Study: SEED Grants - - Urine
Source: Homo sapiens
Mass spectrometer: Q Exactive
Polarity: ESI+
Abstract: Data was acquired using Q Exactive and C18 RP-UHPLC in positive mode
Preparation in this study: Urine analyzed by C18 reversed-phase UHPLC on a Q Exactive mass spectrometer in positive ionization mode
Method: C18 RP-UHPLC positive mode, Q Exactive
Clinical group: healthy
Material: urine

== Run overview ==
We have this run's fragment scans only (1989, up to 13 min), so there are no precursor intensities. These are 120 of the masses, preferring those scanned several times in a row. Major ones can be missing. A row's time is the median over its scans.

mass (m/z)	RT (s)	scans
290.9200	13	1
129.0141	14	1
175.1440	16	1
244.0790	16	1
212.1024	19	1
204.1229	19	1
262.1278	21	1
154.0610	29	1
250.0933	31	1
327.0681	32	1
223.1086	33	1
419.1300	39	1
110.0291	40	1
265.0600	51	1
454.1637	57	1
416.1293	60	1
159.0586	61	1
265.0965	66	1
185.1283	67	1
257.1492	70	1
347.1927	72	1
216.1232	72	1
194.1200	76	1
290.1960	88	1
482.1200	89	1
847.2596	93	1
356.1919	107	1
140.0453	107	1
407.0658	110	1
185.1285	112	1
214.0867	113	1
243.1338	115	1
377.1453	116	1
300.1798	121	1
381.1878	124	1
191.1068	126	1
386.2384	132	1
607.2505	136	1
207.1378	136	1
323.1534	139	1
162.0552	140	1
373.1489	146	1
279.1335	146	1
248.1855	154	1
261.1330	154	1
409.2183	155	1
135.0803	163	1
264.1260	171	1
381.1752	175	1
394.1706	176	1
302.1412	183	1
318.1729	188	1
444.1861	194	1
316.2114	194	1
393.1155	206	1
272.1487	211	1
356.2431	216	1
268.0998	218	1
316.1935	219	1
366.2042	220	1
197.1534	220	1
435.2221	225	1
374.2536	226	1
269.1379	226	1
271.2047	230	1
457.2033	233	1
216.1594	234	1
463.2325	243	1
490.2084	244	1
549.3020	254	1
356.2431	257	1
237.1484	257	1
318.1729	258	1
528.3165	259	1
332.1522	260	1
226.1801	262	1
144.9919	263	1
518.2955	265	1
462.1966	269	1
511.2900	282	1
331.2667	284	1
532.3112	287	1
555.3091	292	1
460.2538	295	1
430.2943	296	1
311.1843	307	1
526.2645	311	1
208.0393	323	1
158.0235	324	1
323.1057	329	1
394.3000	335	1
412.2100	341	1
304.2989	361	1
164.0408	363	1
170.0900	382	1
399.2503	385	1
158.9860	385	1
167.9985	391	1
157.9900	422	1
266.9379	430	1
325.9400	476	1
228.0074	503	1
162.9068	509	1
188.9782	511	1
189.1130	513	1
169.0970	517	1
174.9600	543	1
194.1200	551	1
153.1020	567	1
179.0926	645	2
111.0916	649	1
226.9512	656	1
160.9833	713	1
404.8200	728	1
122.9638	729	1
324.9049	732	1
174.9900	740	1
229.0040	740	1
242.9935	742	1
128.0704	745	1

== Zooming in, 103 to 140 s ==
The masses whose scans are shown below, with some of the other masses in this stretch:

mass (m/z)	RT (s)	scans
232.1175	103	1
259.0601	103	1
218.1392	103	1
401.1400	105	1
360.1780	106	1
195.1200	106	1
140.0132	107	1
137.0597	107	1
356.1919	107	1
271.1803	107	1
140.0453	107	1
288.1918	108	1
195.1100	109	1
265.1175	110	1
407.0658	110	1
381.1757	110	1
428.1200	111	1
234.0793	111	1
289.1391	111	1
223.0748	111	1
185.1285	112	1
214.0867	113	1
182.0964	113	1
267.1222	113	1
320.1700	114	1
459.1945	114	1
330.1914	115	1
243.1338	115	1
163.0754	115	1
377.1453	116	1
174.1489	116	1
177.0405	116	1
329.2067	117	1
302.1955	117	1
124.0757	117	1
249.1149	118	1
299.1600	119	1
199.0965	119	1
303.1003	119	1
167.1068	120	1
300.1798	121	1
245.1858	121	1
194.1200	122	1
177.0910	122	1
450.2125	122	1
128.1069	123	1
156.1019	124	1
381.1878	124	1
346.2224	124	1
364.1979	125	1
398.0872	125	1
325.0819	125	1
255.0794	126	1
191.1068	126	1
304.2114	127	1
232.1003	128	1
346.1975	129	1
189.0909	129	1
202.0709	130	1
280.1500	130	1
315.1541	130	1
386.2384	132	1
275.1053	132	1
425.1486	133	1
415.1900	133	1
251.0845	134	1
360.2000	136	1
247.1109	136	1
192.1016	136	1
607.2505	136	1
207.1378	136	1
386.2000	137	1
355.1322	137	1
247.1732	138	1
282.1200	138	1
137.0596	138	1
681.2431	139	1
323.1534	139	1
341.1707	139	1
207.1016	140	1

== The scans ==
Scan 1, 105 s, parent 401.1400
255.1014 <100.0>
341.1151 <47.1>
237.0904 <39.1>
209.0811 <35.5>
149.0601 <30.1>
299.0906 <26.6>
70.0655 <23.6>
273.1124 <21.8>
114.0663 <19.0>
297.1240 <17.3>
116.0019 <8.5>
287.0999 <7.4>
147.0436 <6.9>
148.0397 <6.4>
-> Fragments with one fitting formula: 114.0663 C4H8N3O+, 70.0655 C4H8N+. Commonly read as 70.0655 (proline immonium), though other structures fit.

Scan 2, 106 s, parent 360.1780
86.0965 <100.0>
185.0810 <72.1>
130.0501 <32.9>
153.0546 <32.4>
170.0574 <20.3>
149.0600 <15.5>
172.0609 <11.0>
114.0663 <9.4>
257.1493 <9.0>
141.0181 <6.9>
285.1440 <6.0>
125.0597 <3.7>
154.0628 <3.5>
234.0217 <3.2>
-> Likely formula C15H25N3O7 ([M+H]+, ion C15H26N3O7+).
Ranked candidates for C15H25N3O7 [M+H]+: CC(=O)NC(CCC(=O)NC(CC(C)C)C(=O)NCC(=O)O)C(=O)O (in silico), p=0.12; something else, p=0.88
Peak formulas, by exact mass: 86.0965 = C5H12N+; 114.0663 = C4H8N3O+; 130.0501 = C5H8NO3+; 141.0181 = C6H5O4+; 149.0600 = C9H9O2+; 153.0546 = C8H9O3+; 170.0574 = C8H10O4+•; 172.0609 = C7H10NO4+; 185.0810 = C9H13O4+; 257.1493 = C12H21N2O4+; 285.1440 = C13H21N2O5+ (loss of C2H5NO2)

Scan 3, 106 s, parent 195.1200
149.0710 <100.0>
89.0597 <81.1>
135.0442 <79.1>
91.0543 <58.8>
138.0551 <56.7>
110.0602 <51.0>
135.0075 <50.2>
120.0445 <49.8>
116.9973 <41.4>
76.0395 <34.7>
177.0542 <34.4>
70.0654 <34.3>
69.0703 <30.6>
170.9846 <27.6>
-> Fragments with one fitting formula: 91.0543 C7H7+, 70.0654 C4H8N+, 69.0703 C5H9+. Commonly read as 91.0543 (benzyl or tropylium), 70.0654 (proline immonium), though other structures fit.

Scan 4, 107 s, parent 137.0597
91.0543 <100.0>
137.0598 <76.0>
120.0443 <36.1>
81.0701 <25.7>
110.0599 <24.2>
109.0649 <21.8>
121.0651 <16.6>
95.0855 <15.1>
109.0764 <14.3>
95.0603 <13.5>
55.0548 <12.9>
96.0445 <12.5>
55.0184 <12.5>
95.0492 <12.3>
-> Likely formula C8H8O2 ([M+H]+, ion C8H9O2+).
Ranked candidates for C8H8O2 [M+H]+: 4-ethylcyclohexa-3,5-diene-1,2-dione, CCC1=CC(=O)C(=O)C=C1, p=0.05; 3-ethylcyclohexa-3,5-diene-1,2-dione, CCC1=CC=CC(=O)C1=O, p=0.05; 2,6-Dimethylbenzoquinone, CC1=CC(=O)C=C(C)C1=O, p=0.04; something else, p=0.86
Peak formulas, by exact mass: 55.0184 = C3H3O+ (loss of C5H6O); 55.0548 = C4H7+ (loss of C4H2O2); 81.0701 = C6H9+ (loss of C2O2); 91.0543 = C7H7+ (loss of CH2O2); 95.0492 = C6H7O+ (loss of C2H2O); 109.0649 = C7H9O+ (loss of CO); 137.0598 = precursor

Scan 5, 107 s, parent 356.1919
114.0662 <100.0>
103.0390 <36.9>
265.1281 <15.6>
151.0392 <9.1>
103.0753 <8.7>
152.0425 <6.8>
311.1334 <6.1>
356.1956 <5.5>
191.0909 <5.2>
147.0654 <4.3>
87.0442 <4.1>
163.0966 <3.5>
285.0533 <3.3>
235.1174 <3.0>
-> Best ion formula, uncertain: C14H30NO9+. A better scan would help confirm this.

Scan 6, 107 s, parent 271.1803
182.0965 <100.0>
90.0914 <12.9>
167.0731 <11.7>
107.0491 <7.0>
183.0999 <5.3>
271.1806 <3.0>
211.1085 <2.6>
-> [M+H]+ of C17H22N2O, probably Doxylamine, CN(C)CCOC(C)(c1ccccc1)c1ccccn1. Likely class: Benzene and substituted derivatives.
Ranked candidates for C17H22N2O [M+H]+: Doxylamine, CN(C)CCOC(C)(c1ccccc1)c1ccccn1, p=0.87; something else, p=0.13
Peak formulas, by exact mass: 90.0914 = C4H12NO+ (*OCCN(C)C); 107.0491 = C7H7O+; 167.0731 = C12H9N+•; 182.0965 = C13H12N+ (*C(C)(c1ccccc1)c1ccccn1); 271.1806 = precursor

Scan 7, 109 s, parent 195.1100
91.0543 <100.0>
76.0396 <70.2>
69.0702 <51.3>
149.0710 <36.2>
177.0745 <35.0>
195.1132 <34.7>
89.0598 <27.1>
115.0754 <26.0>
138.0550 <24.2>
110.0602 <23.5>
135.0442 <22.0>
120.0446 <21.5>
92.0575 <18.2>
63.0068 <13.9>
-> Fragments with one fitting formula: 115.0754 C6H11O2+, 89.0598 C4H9O2+, 76.0396 C2H6NO2+, 69.0702 C5H9+. Commonly read as 89.0598 (polyethylene glycol unit), though other structures fit.

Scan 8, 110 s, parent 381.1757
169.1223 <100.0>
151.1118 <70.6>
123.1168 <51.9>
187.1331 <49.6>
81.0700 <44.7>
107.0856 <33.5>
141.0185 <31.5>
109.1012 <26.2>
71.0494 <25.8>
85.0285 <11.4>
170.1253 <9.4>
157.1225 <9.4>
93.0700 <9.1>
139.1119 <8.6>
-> Likely formula C16H28O10 ([M+H]+, ion C16H29O10+).
Peak formulas, by exact mass: 71.0494 = C4H7O+; 81.0700 = C6H9+; 85.0285 = C4H5O2+; 93.0700 = C7H9+; 107.0856 = C8H11+; 109.1012 = C8H13+; 123.1168 = C9H15+; 139.1119 = C9H15O+; 141.0185 = C6H5O4+; 151.1118 = C10H15O+; 157.1225 = C9H17O2+; 169.1223 = C10H17O2+; 187.1331 = C10H19O3+

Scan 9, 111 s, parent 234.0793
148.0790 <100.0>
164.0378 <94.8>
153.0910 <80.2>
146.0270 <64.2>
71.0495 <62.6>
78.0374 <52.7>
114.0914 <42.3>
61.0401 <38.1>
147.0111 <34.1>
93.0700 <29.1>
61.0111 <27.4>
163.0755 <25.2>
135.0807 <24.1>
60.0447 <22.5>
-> The ion is C9H16NO4S+. Likely class: Fatty Acyls.
Peak formulas, by exact mass: 60.0447 = C2H6NO+; 61.0111 = C2H5S+; 71.0495 = C4H7O+; 78.0374 = C2H8NS+; 93.0700 = C7H9+; 114.0914 = C6H12NO+; 135.0807 = C9H11O+; 146.0270 = C5H8NO2S+ (loss of C4H8O2); 147.0111 = C5H7O3S+ (loss of C4H9NO); 148.0790 = C6H14NOS+ (loss of C3H2O3); 153.0910 = C9H13O2+ (loss of H3NO2S); 164.0378 = C5H10NO3S+ (loss of C4H6O)

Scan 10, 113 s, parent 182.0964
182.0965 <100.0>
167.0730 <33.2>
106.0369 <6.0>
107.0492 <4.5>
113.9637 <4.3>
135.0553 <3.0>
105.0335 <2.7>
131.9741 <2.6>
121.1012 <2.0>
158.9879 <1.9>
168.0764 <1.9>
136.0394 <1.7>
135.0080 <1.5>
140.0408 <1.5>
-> Likely formula C13H11N ([M+H]+, ion C13H12N+).
Peak formulas, by exact mass: 167.0730 = C12H9N+•; 182.0965 = precursor

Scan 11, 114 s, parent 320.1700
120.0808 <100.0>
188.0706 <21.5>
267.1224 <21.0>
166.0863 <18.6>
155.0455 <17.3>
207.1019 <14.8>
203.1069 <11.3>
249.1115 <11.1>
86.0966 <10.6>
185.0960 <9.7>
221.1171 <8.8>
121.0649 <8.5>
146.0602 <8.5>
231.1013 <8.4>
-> Candidate ion formulas, none certain: C14H26NO7+ 0.72. Assuming C14H26NO7+: fragment formulas: 267.1224 C14H19O5+, 249.1115 C14H17O4+, 231.1013 C14H15O3+, 221.1171 C13H17O3+, 207.1019 C12H15O3+, 203.1069 C13H15O2+, 188.0706 C11H10NO2+, 185.0960 C13H13O+, 166.0863 C9H12NO2+, 121.0649 C8H9O+.

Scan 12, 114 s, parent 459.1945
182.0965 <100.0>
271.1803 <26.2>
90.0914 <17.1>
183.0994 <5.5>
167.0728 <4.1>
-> Candidate ion formulas, none certain: C18H32N2NaO10+ 0.65. Top candidate: [M+Na]+ of C18H32N2O10. Assuming C18H32N2NaO10+: assigned product ions: 271.1803 C17H23N2O+, 182.0965 C13H12N+, 90.0914 C4H12NO+.

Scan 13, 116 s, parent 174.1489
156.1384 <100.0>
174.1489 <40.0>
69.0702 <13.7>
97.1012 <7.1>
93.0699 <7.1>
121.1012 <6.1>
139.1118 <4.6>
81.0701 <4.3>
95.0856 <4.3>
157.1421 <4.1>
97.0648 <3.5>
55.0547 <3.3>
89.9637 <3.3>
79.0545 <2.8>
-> Tentatively 9-aminononanoic acid, NCCCCCCCCC(=O)O (C9H19NO2, [M+H]+).
Ranked candidates for C9H19NO2 [M+H]+: 9-aminononanoic acid, NCCCCCCCCC(=O)O, p=0.68; something else, p=0.32
Peak formulas, by exact mass: 69.0702 = C5H9+; 81.0701 = C6H9+; 93.0699 = C7H9+; 95.0856 = C7H11+; 97.1012 = C7H13+ (loss of C2H7NO2); 121.1012 = C9H13+ (loss of 2 H2O + NH3); 139.1118 = C9H15O+ (loss of H2O + NH3); 156.1384 = C9H18NO+ (loss of H2O); 174.1489 = precursor

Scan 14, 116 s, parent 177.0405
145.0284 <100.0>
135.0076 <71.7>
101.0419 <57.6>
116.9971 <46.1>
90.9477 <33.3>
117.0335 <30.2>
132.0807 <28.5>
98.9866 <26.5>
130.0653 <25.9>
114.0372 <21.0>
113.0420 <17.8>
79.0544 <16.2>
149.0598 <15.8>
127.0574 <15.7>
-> No annotation.

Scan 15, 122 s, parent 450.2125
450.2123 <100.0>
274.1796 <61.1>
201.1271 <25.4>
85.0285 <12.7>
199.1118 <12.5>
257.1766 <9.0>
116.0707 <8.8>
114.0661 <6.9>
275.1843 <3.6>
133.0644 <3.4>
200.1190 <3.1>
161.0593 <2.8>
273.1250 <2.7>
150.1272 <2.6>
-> Likely formula C23H31NO8 ([M+H]+, ion C23H32NO8+).
Ranked candidates for C23H31NO8 [M+H]+: C[N+]1([O-])CCC23CCCCC2C1Cc1ccc(OC2OC(C(=O)O)C(O)C(O)C2O)cc13 (in silico), p=0.11; CN1CCC23CCCCC2C1C(O)c1ccc(OC2OC(C(=O)O)C(O)C(O)C2O)cc13, p=0.11; something else, p=0.78
Peak formulas, by exact mass: 85.0285 = C4H5O2+; 116.0707 = C5H10NO2+; 133.0644 = C9H9O+; 150.1272 = C10H16N+; 161.0593 = C10H9O2+; 199.1118 = C14H15O+; 201.1271 = C14H17O+; 257.1766 = C17H23NO+•; 274.1796 = C17H24NO2+; 450.2123 = precursor

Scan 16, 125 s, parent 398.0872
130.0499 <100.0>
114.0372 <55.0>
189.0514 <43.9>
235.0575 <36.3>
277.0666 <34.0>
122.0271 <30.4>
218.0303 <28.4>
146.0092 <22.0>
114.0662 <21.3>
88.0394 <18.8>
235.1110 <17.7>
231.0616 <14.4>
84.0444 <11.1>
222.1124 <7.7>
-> Fragments with one fitting formula: 130.0499 C5H8NO3+, 114.0662 C4H8N3O+, 88.0394 C3H6NO2+, 84.0444 C4H6NO+.

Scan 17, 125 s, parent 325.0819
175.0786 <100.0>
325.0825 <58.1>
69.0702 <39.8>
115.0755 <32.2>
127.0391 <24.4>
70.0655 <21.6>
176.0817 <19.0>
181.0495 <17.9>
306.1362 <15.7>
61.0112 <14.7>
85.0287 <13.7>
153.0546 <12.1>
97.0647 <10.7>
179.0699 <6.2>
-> Likely formula C12H18N2O5S ([M+Na]+, ion C12H18N2NaO5S+). This ion alone may not settle the call.
Peak formulas, by exact mass: 61.0112 = C2H5S+; 69.0702 = C5H9+; 70.0655 = C4H8N+; 85.0287 = C4H5O2+; 97.0647 = C6H9O+; 115.0755 = C6H11O2+; 127.0391 = C6H7O3+; 153.0546 = C8H9O3+; 175.0786 = C8H15O2S+; 179.0699 = C10H11O3+; 181.0495 = C9H9O4+; 325.0825 = precursor

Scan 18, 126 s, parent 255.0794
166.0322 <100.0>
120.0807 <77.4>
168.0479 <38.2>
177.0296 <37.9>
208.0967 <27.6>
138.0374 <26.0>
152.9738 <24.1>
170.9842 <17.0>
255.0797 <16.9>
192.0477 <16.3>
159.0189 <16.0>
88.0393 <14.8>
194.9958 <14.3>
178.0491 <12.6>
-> Candidate ion formulas, none certain: C11H15N2O3S+ 0.89. Top candidate: [M+H]+ of C11H14N2O3S. Assuming C11H15N2O3S+: peaks explained: 208.0967 C11H14NO3+, 192.0477 C10H10NOS+, 178.0491 C9H8NO3+, 177.0296 C8H5N2O3+, 168.0479 C8H10NOS+, 166.0322 C8H8NOS+, 138.0374 C7H8NS+, 120.0807 C8H10N+, 88.0393 C3H6NO2+.

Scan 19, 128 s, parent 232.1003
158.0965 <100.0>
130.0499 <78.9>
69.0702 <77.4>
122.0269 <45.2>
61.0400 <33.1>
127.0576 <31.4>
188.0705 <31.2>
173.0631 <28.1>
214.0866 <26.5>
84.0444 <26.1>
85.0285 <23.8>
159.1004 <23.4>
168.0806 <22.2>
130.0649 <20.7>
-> Likely formula C10H17NO3S ([M+H]+, ion C10H18NO3S+). Likely class: Carboxylic acids and derivatives. A better scan would help confirm this.
Peak formulas, by exact mass: 69.0702 = C5H9+; 84.0444 = C4H6NO+; 85.0285 = C4H5O2+; 122.0269 = C3H8NO2S+; 127.0576 = C7H11S+; 130.0499 = C5H8NO3+; 130.0649 = C9H8N+; 173.0631 = C8H13O2S+ (loss of C2H5NO)

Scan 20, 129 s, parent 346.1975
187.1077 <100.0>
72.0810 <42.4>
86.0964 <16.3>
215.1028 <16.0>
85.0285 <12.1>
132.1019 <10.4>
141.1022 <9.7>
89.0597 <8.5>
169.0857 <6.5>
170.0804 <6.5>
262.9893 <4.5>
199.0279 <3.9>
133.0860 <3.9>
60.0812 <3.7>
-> Tentatively Asp-Val-Leu, CC(C)CC(NC(=O)C(NC(=O)C(N)CC(=O)O)C(C)C)C(=O)O or a related isomer (C15H27N3O6, [M+H]+).
Peak formulas, by exact mass: 72.0810 = C4H10N+; 85.0285 = C4H5O2+; 86.0964 = C5H12N+; 89.0597 = C4H9O2+; 132.1019 = C6H14NO2+; 141.1022 = C7H13N2O+; 169.0857 = C9H13O3+; 170.0804 = C8H12NO3+; 187.1077 = C8H15N2O3+; 215.1028 = C9H15N2O4+

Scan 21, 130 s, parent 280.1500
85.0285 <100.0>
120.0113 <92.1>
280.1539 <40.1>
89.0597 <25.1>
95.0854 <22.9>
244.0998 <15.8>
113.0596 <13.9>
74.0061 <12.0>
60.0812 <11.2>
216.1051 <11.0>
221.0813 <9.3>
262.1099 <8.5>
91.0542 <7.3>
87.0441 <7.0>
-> Fragments with one fitting formula: 113.0596 C6H9O2+, 95.0854 C7H11+, 89.0597 C4H9O2+, 87.0441 C4H7O2+, 85.0285 C4H5O2+, 60.0812 C3H10N+. Commonly read as 89.0597 (polyethylene glycol unit), 85.0285 (the acylcarnitine marker), though other structures fit.

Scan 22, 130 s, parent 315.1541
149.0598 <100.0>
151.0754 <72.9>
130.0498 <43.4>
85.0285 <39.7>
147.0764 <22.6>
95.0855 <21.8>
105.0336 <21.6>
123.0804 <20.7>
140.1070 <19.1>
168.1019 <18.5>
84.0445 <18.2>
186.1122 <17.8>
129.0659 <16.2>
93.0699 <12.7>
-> Likely formula C14H22N2O6 ([M+H]+, ion C14H23N2O6+). Likely class: Carboxylic acids and derivatives.
Peak formulas, by exact mass: 84.0445 = C4H6NO+; 85.0285 = C4H5O2+; 93.0699 = C7H9+; 95.0855 = C7H11+; 105.0336 = C7H5O+; 123.0804 = C8H11O+; 129.0659 = C5H9N2O2+; 130.0498 = C5H8NO3+; 140.1070 = C8H14NO+; 147.0764 = C5H11N2O3+; 149.0598 = C9H9O2+; 151.0754 = C9H11O2+; 168.1019 = C9H14NO2+; 186.1122 = C9H16NO3+

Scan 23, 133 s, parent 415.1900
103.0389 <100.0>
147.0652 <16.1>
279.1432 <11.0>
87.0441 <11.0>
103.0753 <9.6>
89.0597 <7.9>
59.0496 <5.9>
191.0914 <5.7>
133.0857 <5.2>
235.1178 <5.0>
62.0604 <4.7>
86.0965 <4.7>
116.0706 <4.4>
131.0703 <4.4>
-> Fragments with one fitting formula: 147.0652 C6H11O4+, 133.0857 C6H13O3+, 103.0753 C5H11O2+, 103.0389 C4H7O3+, 89.0597 C4H9O2+, 87.0441 C4H7O2+, 59.0496 C3H7O+.

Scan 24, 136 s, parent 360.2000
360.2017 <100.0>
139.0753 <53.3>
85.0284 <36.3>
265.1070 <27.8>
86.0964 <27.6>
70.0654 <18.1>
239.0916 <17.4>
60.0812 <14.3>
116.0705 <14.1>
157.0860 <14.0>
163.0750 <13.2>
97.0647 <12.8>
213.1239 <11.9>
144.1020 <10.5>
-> Likely formula C17H29NO7 ([M+H]+, ion C17H30NO7+). Likely class: Fatty Acyls.
Peak formulas, by exact mass: 60.0812 = C3H10N+; 70.0654 = C4H8N+; 85.0284 = C4H5O2+; 86.0964 = C5H12N+; 97.0647 = C6H9O+; 116.0705 = C5H10NO2+; 139.0753 = C8H11O2+; 144.1020 = C7H14NO2+; 157.0860 = C8H13O3+; 163.0750 = C10H11O2+; 265.1070 = C14H17O5+; 360.2017 = precursor

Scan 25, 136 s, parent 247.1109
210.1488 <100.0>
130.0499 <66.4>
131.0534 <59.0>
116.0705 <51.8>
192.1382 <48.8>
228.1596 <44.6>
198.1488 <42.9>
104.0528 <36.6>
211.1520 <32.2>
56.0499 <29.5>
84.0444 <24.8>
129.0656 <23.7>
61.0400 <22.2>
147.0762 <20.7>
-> Best ion formula, uncertain: C10H19N2O3S+. This spectrum alone may not be enough to confirm it.
Ranked candidates for C10H18N2O3S [M+H]+: Methionylproline, CSCCC(N)C(=O)N1CCCC1C(=O)O, p=0.45; something else, p=0.55
Peak formulas, by exact mass: 56.0499 = C3H6N+; 84.0444 = C4H6NO+; 104.0528 = C4H10NS+; 116.0705 = C5H10NO2+; 129.0656 = C5H9N2O2+; 130.0499 = C5H8NO3+; 131.0534 = C6H11OS+; 147.0762 = C5H11N2O3+

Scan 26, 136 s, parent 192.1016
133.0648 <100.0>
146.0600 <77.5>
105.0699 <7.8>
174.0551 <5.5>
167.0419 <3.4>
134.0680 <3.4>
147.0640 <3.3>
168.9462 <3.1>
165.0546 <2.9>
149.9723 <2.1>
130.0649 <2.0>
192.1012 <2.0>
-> Best ion formula, uncertain: C11H14NO2+.
Peak formulas, by exact mass: 105.0699 = C8H9+ (loss of C3H5NO2); 133.0648 = C9H9O+ (loss of C2H5NO); 146.0600 = C9H8NO+ (loss of C2H6O); 192.1012 = precursor

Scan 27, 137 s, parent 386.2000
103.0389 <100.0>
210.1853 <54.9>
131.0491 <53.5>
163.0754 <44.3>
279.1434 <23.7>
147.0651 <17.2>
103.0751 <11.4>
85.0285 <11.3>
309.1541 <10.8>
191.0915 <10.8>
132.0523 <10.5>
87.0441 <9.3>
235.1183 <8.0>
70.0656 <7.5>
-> Fragments with one fitting formula: 147.0651 C6H11O4+, 103.0751 C5H11O2+, 103.0389 C4H7O3+, 87.0441 C4H7O2+, 85.0285 C4H5O2+, 70.0656 C4H8N+.

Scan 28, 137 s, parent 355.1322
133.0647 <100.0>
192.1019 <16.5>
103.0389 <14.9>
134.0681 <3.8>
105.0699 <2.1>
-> Candidate ion formulas, none certain: C16H23N2O5S+ 0.64. Top candidate: [M+H]+ of C16H22N2O5S. Assuming C16H23N2O5S+: fragment formulas: 192.1019 C11H14NO2+, 133.0647 C9H9O+, 103.0389 C4H7O3+.

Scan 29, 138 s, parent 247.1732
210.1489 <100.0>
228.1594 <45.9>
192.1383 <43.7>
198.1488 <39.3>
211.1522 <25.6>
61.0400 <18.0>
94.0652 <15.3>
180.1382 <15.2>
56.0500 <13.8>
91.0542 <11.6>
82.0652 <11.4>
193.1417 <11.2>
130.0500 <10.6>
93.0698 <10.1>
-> Not annotated.

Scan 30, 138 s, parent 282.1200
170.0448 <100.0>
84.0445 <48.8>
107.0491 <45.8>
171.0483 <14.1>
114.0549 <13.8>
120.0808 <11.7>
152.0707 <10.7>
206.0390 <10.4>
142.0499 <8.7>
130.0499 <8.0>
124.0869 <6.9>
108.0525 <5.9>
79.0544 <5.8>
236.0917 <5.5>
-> Fragments with one fitting formula: 152.0707 C8H10NO2+, 130.0499 C5H8NO3+, 124.0869 C6H10N3+, 120.0808 C8H10N+, 114.0549 C5H8NO2+, 107.0491 C7H7O+, 84.0445 C4H6NO+, 79.0544 C6H7+. Commonly read as 84.0445 (glutamate or glutamine fragment), though other structures fit. Candidate ion formulas, none certain: C11H16N5O4+ 0.22.

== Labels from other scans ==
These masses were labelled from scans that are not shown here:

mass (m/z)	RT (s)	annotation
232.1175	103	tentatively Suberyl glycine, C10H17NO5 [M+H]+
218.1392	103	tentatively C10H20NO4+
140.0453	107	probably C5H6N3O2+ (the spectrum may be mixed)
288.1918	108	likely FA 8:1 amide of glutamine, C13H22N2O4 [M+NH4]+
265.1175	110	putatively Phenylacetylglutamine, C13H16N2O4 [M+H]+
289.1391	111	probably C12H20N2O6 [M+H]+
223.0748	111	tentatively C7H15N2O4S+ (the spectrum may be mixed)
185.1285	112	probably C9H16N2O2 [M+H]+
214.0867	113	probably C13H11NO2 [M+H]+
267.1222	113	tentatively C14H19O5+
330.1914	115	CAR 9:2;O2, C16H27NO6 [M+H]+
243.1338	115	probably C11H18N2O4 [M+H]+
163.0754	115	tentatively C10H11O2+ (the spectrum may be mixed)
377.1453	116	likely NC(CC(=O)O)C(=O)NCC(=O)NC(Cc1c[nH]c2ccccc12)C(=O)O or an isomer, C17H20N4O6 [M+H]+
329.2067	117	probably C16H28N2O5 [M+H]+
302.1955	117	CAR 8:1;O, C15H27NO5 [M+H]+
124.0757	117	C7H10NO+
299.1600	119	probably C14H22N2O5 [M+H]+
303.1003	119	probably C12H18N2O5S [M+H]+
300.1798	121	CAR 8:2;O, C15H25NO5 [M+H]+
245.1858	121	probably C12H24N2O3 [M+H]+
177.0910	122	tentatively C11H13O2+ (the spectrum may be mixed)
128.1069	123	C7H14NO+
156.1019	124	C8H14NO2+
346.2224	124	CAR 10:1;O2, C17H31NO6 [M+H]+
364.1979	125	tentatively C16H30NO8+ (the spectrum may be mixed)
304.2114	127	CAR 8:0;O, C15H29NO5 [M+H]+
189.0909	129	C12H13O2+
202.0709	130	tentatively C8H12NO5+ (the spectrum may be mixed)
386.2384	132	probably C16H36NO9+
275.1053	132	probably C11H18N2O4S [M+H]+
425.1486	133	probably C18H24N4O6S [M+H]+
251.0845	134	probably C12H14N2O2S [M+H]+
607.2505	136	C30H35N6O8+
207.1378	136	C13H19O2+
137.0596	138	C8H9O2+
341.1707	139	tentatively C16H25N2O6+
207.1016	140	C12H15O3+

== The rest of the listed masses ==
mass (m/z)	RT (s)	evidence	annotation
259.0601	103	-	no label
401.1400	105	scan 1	no label
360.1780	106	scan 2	probably C15H25N3O7 [M+H]+
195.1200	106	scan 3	no label
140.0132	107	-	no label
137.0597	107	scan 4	probably C8H8O2 [M+H]+
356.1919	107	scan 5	tentatively C14H30NO9+
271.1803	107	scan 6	likely Doxylamine, C17H22N2O [M+H]+
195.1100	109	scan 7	no label
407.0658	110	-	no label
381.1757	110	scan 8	probably C16H28O10 [M+H]+
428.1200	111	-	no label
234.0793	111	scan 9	C9H16NO4S+
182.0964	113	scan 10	probably C13H11N [M+H]+
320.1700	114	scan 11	no label
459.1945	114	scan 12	no label
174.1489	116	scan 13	tentatively 9-aminononanoic acid, C9H19NO2 [M+H]+
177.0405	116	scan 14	no label
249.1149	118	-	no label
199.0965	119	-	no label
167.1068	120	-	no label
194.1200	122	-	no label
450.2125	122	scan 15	probably C23H31NO8 [M+H]+
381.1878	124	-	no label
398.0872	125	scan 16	no label
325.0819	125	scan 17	probably C12H18N2O5S [M+Na]+
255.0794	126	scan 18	no label
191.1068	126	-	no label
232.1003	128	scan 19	probably C10H17NO3S [M+H]+
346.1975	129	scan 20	tentatively Asp-Val-Leu or an isomer, C15H27N3O6 [M+H]+
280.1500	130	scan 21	no label
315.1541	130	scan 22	probably C14H22N2O6 [M+H]+
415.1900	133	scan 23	no label
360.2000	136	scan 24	probably C17H29NO7 [M+H]+
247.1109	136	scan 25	tentatively C10H19N2O3S+
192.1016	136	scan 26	tentatively C11H14NO2+
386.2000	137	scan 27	no label
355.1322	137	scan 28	no label
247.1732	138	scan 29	no label
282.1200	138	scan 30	no label
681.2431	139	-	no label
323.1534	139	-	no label